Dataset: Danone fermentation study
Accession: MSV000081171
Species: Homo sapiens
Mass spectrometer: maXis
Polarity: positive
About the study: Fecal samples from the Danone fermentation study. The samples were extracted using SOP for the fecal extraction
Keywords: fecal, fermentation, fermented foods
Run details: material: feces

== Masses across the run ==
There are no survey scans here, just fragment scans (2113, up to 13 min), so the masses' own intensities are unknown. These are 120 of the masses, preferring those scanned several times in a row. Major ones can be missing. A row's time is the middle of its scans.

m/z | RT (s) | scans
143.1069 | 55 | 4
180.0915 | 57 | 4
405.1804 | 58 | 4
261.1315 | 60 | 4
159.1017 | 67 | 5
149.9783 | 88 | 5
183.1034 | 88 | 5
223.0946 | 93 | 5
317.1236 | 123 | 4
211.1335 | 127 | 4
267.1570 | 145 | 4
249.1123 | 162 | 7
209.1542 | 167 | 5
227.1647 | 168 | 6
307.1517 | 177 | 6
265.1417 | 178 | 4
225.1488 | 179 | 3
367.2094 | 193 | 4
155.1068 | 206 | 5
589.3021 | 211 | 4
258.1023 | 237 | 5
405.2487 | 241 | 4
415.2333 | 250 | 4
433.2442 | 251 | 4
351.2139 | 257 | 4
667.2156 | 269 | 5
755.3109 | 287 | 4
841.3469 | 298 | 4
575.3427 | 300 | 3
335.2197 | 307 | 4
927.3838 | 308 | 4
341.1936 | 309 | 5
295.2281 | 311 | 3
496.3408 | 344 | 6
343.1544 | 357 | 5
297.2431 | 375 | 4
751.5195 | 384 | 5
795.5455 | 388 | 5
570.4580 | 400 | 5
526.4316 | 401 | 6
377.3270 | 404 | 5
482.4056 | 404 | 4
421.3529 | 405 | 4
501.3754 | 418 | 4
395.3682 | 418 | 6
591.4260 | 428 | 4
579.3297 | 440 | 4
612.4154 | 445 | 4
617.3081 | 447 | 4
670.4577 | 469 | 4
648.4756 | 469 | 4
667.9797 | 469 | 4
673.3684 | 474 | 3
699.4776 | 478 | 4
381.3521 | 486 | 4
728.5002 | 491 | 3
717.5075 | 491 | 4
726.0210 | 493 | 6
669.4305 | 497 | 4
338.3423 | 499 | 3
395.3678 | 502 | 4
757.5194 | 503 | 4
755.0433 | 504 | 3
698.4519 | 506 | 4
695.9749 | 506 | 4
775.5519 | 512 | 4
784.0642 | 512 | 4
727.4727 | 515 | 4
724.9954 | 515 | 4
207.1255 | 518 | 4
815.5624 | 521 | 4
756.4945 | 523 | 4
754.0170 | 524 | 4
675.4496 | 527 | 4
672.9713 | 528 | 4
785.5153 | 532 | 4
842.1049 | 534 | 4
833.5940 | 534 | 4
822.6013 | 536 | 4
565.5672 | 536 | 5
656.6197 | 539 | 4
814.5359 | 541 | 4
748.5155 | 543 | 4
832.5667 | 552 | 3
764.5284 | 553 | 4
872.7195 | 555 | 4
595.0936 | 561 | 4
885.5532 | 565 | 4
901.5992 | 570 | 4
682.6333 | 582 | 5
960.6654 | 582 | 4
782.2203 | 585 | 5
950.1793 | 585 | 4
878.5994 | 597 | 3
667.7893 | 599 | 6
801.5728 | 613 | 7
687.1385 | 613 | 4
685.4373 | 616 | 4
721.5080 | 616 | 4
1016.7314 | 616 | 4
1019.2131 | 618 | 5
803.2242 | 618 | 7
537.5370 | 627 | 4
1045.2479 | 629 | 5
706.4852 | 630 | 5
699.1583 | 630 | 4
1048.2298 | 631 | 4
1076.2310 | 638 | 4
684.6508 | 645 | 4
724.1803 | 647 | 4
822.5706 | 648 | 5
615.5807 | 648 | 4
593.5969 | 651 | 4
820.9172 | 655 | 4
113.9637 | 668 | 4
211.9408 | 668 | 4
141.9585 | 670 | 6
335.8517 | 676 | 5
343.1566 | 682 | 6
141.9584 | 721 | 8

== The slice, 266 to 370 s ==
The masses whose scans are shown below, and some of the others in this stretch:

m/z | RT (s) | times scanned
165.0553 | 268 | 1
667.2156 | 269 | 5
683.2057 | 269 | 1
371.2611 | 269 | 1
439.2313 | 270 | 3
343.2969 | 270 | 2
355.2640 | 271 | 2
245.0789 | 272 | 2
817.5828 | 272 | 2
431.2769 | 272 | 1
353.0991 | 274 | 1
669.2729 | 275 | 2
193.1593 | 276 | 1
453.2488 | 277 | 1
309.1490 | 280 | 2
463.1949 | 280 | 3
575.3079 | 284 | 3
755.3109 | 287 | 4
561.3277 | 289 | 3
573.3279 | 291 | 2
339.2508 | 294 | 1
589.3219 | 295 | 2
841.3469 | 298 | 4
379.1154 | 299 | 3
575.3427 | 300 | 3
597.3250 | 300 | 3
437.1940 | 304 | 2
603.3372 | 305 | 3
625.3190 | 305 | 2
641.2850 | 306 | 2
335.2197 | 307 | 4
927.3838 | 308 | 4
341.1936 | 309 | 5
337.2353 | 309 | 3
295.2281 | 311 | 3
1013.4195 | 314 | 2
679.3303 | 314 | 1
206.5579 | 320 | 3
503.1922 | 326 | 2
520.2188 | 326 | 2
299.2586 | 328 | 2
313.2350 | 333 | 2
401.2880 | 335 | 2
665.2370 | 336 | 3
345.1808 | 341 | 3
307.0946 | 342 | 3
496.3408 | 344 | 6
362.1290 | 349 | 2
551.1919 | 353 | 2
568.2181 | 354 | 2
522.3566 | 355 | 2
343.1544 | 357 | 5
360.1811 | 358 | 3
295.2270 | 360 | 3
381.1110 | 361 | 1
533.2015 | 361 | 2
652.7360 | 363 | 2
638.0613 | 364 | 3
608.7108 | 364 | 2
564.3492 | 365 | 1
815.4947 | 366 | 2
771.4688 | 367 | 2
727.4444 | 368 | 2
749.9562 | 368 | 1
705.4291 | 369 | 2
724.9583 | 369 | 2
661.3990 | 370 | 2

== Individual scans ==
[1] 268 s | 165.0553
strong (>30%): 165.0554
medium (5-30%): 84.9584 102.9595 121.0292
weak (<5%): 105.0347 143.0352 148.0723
Tentative composition C9H9O3+. This scan alone may not settle the call.

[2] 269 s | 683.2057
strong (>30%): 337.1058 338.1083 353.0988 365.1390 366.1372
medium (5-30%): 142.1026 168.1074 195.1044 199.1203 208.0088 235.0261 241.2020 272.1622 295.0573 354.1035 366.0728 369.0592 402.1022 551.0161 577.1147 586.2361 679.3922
Tentative composition C36H36NaO12+. This scan alone may not settle the call.
Peaks: m/z 295.0573 C15H12NaO5+; m/z 353.0988 C18H18NaO6+; m/z 365.1390 C22H21O5+

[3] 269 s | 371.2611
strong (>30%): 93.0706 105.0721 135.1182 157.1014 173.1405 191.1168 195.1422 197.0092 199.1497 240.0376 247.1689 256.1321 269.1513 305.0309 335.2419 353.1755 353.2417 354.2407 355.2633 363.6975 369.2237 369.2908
Low-mass fragments fit 157.1014 C12H13+, 93.0706 C7H9+. No formula scored well. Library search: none.

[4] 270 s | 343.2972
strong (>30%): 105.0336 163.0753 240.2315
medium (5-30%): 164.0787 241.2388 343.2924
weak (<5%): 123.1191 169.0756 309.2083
Ion formula C19H39N2O3+; adduct and structure open. Class: Carboxylic acids and derivatives.
Peaks: m/z 105.0336 C7H5O+; m/z 163.0753 C10H11O2+; m/z 240.2315 C15H30NO+; m/z 343.2924 precursor

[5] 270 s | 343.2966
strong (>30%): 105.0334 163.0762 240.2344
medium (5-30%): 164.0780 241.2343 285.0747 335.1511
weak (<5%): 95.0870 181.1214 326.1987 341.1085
Tentative composition C19H39N2O3+. This scan alone may not settle the call.
Peaks: m/z 105.0334 C7H5O+; m/z 163.0762 C10H11O2+; m/z 181.1214 C11H17O2+

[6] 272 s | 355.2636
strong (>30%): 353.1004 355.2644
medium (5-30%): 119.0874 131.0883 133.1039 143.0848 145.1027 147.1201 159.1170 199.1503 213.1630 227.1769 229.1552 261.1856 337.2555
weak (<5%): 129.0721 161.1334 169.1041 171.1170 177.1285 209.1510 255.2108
Ion formula C24H35O2+; adduct and structure open. This scan alone may not settle the call.

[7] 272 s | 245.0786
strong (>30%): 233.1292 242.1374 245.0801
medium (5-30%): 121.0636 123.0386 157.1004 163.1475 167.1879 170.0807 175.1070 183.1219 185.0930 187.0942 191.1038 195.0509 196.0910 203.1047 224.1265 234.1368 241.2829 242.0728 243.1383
Tentative composition C12H14NaO4+. Some main peaks are unassigned, so the spectrum may be mixed.

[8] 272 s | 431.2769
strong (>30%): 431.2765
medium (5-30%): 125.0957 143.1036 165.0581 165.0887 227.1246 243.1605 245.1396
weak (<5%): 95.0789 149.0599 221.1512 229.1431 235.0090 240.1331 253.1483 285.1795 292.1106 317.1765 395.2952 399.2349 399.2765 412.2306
Ion formula C24H40NaO5+; adduct and structure open. This scan alone may not settle the call.

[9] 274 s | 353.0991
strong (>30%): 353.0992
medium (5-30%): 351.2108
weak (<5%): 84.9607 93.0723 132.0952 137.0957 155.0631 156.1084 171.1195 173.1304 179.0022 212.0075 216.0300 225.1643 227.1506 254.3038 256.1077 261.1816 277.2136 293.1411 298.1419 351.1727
Tentative composition C18H18NaO6+. This scan alone may not settle the call.

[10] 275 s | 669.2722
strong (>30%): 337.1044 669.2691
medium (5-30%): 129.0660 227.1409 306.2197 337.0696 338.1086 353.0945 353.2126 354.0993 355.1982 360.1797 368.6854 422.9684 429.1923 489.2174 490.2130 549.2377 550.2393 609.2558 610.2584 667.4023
Tentative composition C30H46NaO15+. This scan alone may not settle the call.
Peaks: m/z 227.1409 C14H20NaO+; m/z 306.2197 C19H30O3+•; m/z 353.2126 C23H29O3+; m/z 355.1982 C15H31O9+; m/z 360.1797 C17H28O8+•; m/z 489.2174 C19H37O14+; m/z 609.2558 C30H41O13+; m/z 610.2584 C28H43NaO13+•; m/z 669.2691 precursor

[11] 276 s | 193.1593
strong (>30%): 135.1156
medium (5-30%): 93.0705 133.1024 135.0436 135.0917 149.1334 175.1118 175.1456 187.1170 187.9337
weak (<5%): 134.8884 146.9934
Ion formula C13H21O+; adduct and structure open. This scan alone may not settle the call.

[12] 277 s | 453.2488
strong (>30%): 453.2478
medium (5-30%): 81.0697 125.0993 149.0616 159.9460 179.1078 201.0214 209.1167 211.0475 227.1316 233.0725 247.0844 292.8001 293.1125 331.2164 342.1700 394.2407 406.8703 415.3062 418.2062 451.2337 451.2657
Tentative composition C24H37O8+. Another ion of the same compound would help confirm this.

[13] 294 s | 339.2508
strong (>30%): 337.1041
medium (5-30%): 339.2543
Tentative composition C18H36NaO4+. Some main peaks are unassigned, so the spectrum may be mixed.

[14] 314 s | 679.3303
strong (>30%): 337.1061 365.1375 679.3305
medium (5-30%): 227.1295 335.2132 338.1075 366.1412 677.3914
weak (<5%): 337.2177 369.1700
Tentative composition C33H52NaO13+. Another ion of the same compound would help confirm this.
Peaks: m/z 337.2177 C23H29O2+; m/z 369.1700 C22H25O5+; m/z 679.3305 precursor

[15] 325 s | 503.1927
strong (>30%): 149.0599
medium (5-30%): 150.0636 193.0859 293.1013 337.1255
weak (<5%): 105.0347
Ion C26H31O10+, likely [M+H]+ of C26H30O10; structure open. Class: Benzene and substituted derivatives.
Peaks: m/z 149.0599 C9H9O2+; m/z 193.0859 C11H13O3+; m/z 293.1013 C15H17O6+
Candidates for C26H30O10 [M+H]+, with the chance of each: O=C(CCC(=O)OCCOCCOC(=O)c1ccccc1)OCCOCCOC(=O)c1ccccc1 (in silico) (0.22); none of these (0.78)

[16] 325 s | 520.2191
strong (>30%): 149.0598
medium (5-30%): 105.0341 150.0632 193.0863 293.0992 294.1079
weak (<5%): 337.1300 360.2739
Appears at about the same time as scan 15, and the two masses fit one molecule, C26H30O10, as [M+H]+ there and [M+NH4]+ here. So this ion is probably C26H34NO10+.
Peaks: m/z 105.0341 C7H5O+; m/z 149.0598 C9H9O2+; m/z 193.0863 C11H13O3+; m/z 337.1300 C17H21O7+
Candidates for C26H30O10 [M+NH4]+, with the chance of each: O=C(CCC(=O)OCCOCCOC(=O)c1ccccc1)OCCOCCOC(=O)c1ccccc1 (in silico) (0.23); none of these (0.77)

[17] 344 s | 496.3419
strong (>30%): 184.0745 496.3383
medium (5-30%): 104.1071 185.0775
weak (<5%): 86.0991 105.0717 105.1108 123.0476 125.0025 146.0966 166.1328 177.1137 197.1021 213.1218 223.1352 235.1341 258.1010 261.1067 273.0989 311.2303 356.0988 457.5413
Level 3: LPC 16:0 | C24H50NO7P | [M+H]+.
Peaks: m/z 104.1071 C5H14NO+; m/z 146.0966 C10H12N+; m/z 184.0745 C5H15NO4P+; m/z 235.1341 C14H19O3+; m/z 496.3383 precursor

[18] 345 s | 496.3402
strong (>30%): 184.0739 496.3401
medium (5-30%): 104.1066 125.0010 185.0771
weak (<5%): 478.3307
Fragments are those of a lysophosphatidylcholine. Mass fits LPC 16:0, C24H50NO7P, as [M+H]+.
Peaks: m/z 104.1066 C5H14NO+; m/z 184.0739 C5H15NO4P+; m/z 478.3307 C24H49NO6P+ loss of H2O; m/z 496.3401 precursor

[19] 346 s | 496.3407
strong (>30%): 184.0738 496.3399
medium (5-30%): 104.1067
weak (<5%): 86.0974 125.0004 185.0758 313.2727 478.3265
Fragments are those of a lysophosphatidylcholine. Mass fits LPC 16:0, C24H50NO7P, as [M+H]+.
Peaks: m/z 86.0974 C5H12N+; m/z 104.1067 C5H14NO+; m/z 125.0004 C2H6O4P+; m/z 184.0738 C5H15NO4P+; m/z 313.2727 C19H37O3+; m/z 496.3399 precursor

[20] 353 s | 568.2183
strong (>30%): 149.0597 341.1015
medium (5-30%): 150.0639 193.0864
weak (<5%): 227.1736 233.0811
Ion C30H34NO10+, likely [M+NH4]+ of C30H30O10; structure open. Class: Benzene and substituted derivatives.
Peaks: m/z 149.0597 C9H9O2+; m/z 193.0864 C11H13O3+; m/z 233.0811 C13H13O4+; m/z 341.1015 C19H17O6+
Candidates for C30H30O10 [M+NH4]+, with the chance of each: O=C(OCCOCCOC(=O)c1ccccc1C(=O)OCCOCCOC(=O)c1ccccc1)c1ccccc1 (in silico) (0.15); O=C(OCCOCCOC(=O)c1ccc(C(=O)OCCOCCOC(=O)c2ccccc2)cc1)c1ccccc1 (in silico) (0.06); none of these (0.79)

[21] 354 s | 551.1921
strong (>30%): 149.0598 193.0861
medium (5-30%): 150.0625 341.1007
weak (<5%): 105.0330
Comes out with scan 20, and together they fit one molecule, C30H30O10, as [M+NH4]+ there and [M+H]+ here. So this ion is probably C30H31O10+.
Peaks: m/z 105.0330 C7H5O+; m/z 149.0598 C9H9O2+; m/z 193.0861 C11H13O3+; m/z 341.1007 C19H17O6+
Candidates for C30H30O10 [M+H]+, with the chance of each: O=C(OCCOCCOC(=O)c1ccccc1C(=O)OCCOCCOC(=O)c1ccccc1)c1ccccc1 (in silico) (0.22); none of these (0.78)

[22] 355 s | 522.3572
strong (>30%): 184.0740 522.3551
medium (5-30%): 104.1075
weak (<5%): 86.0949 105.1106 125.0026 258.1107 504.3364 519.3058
Level 3: LPC 18:1 | C26H52NO7P | [M+H]+.
Peaks: m/z 104.1075 C5H14NO+; m/z 184.0740 C5H15NO4P+; m/z 258.1107 C8H21NO6P+; m/z 522.3551 precursor

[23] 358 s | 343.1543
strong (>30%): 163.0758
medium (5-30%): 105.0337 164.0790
Likely Di(propylene glycol) dibenzoate, CC(COCC(C)OC(=O)c1ccccc1)OC(=O)c1ccccc1 or a close isomer (C20H22O5, [M+H]+). Class: Benzene and substituted derivatives.
Peaks: m/z 105.0337 C7H5O+; m/z 163.0758 C10H11O2+
Candidates for C20H22O5 [M+H]+, with the chance of each: Di(propylene glycol) dibenzoate, CC(COCC(C)OC(=O)c1ccccc1)OC(=O)c1ccccc1 (0.34); 2-(2-benzoyloxypropoxy)propyl benzoate, CC(COC(=O)c1ccccc1)OCC(C)OC(=O)c1ccccc1 (0.11); 3-(3-benzoyloxypropoxy)propyl benzoate, O=C(OCCCOCCCOC(=O)c1ccccc1)c1ccccc1 (0.10); 2-(1-benzoyloxypropan-2-yloxy)propyl benzoate, CC(COC(=O)c1ccccc1)OC(C)COC(=O)c1ccccc1 (0.09); none of these (0.36)

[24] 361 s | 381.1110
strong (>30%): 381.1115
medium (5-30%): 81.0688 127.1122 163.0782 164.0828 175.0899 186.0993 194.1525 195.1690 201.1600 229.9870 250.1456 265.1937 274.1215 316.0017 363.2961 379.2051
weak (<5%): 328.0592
Elutes with scan 23, and the two masses fit one molecule, C20H22O5, as [M+H]+ there and [M+K]+ here. Going by this scan only: Low-mass fragments fit 127.1122 C8H15O+. Ranked ion formulas (unconfirmed): C17H21N2O6S+, score 0.41. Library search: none.

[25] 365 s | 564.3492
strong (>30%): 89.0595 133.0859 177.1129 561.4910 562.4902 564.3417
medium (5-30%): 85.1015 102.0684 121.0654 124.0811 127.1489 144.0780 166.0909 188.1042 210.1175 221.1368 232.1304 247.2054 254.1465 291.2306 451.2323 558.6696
Low-mass fragments fit 127.1489 C9H19+, 121.0654 C8H9O+, 89.0595 C4H9O2+, 85.1015 C6H13+. Often a marker: 89.0595 (polyethylene glycol unit); isomers are possible. No formula scored well. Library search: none.

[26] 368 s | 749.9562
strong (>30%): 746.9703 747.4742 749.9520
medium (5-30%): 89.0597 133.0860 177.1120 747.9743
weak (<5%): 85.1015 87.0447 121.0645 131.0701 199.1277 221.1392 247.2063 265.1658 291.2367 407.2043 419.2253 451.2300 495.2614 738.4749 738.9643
Low-mass fragments fit 89.0597 C4H9O2+, 87.0447 C4H7O2+, 85.1015 C6H13+. Often a marker: 89.0597 (polyethylene glycol unit); isomers are possible. No formula scored well. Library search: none.

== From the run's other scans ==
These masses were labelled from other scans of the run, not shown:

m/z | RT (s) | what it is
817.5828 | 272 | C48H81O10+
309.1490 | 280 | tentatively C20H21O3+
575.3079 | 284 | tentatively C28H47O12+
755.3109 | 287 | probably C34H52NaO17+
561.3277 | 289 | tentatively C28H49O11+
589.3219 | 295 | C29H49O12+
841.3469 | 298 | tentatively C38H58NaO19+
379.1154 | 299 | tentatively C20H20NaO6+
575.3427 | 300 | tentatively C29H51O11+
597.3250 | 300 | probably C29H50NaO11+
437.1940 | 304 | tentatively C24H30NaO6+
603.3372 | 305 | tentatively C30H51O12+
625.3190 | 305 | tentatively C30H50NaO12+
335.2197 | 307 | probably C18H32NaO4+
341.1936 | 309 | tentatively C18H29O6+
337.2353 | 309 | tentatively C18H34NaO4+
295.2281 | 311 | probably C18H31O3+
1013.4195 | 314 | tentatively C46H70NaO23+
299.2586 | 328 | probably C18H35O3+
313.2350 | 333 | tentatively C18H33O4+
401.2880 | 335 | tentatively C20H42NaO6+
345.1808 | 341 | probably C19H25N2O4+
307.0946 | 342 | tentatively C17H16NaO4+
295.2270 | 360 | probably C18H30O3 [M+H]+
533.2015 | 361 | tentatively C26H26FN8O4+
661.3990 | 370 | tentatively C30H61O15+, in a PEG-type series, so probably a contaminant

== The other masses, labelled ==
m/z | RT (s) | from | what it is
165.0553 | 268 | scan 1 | tentatively C9H9O3+
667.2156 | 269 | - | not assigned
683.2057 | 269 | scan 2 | tentatively C36H36NaO12+
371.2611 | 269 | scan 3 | not assigned
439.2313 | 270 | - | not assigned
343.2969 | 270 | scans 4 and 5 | C19H39N2O3+
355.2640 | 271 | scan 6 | probably C24H35O2+
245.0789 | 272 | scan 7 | tentatively C12H14NaO4+ (the spectrum may be mixed)
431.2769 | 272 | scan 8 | probably C24H40NaO5+
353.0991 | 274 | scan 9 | tentatively C18H18NaO6+
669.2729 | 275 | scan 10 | tentatively C30H46NaO15+
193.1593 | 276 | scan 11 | probably C13H21O+
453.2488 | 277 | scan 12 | tentatively C24H37O8+
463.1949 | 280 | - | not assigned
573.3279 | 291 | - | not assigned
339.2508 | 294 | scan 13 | tentatively C18H36NaO4+ (the spectrum may be mixed)
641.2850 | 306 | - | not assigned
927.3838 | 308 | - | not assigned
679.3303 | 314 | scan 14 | tentatively C33H52NaO13+
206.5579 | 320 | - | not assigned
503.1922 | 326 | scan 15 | probably C26H30O10 [M+H]+
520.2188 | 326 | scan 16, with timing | probably [M+NH4]+ of the molecule that gives 503.1922 (C26H30O10)
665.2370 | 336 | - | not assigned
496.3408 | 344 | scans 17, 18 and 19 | LPC 16:0, C24H50NO7P [M+H]+
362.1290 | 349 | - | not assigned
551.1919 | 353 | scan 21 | probably C30H30O10 [M+H]+
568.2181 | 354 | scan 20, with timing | probably [M+NH4]+ of the molecule that gives 551.1919 (C30H30O10)
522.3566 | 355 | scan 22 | LPC 18:1, C26H52NO7P [M+H]+
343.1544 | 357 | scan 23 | likely Di(propylene glycol) dibenzoate or an isomer, C20H22O5 [M+H]+, usually a lab contaminant
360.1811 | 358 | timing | probably [M+NH4]+ of the molecule that gives 343.1544 (likely Di(propylene glycol) dibenzoate or an isomer), usually a lab contaminant
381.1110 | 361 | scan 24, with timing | probably [M+K]+ of the molecule that gives 343.1544 (likely Di(propylene glycol) dibenzoate or an isomer), usually a lab contaminant
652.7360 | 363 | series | probably a PEG-type polymer or detergent, in a series 44.026 Da apart in neutral mass
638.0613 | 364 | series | probably a PEG-type polymer or detergent, in a series 44.026 Da apart in neutral mass
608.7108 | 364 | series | probably a PEG-type polymer or detergent, in a series 44.026 Da apart in neutral mass
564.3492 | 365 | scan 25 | not assigned
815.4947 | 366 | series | probably a PEG-type polymer or detergent, in a series 44.026 Da apart in neutral mass
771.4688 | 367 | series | probably a PEG-type polymer or detergent, in a series 44.026 Da apart in neutral mass
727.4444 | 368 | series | probably a PEG-type polymer or detergent, in a series 44.026 Da apart in neutral mass
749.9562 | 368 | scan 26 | not assigned
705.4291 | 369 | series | probably a PEG-type polymer or detergent, in a series 44.026 Da apart in neutral mass
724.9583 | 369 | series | probably a PEG-type polymer or detergent, in a series 44.026 Da apart in neutral mass

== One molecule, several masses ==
- At 326 s, 2 masses probably come from one molecule, C26H30O10: 503.1922 [M+H]+ and 520.2188 [M+NH4]+.
- At 353 s, 2 masses probably come from one molecule, C30H30O10: 551.1919 [M+H]+ and 568.2181 [M+NH4]+.
- At 357 s, 3 masses probably come from one molecule, likely Di(propylene glycol) dibenzoate or an isomer (C20H22O5), usually a lab contaminant: 343.1544 [M+H]+, 360.1811 [M+NH4]+ and 381.1110 [M+K]+.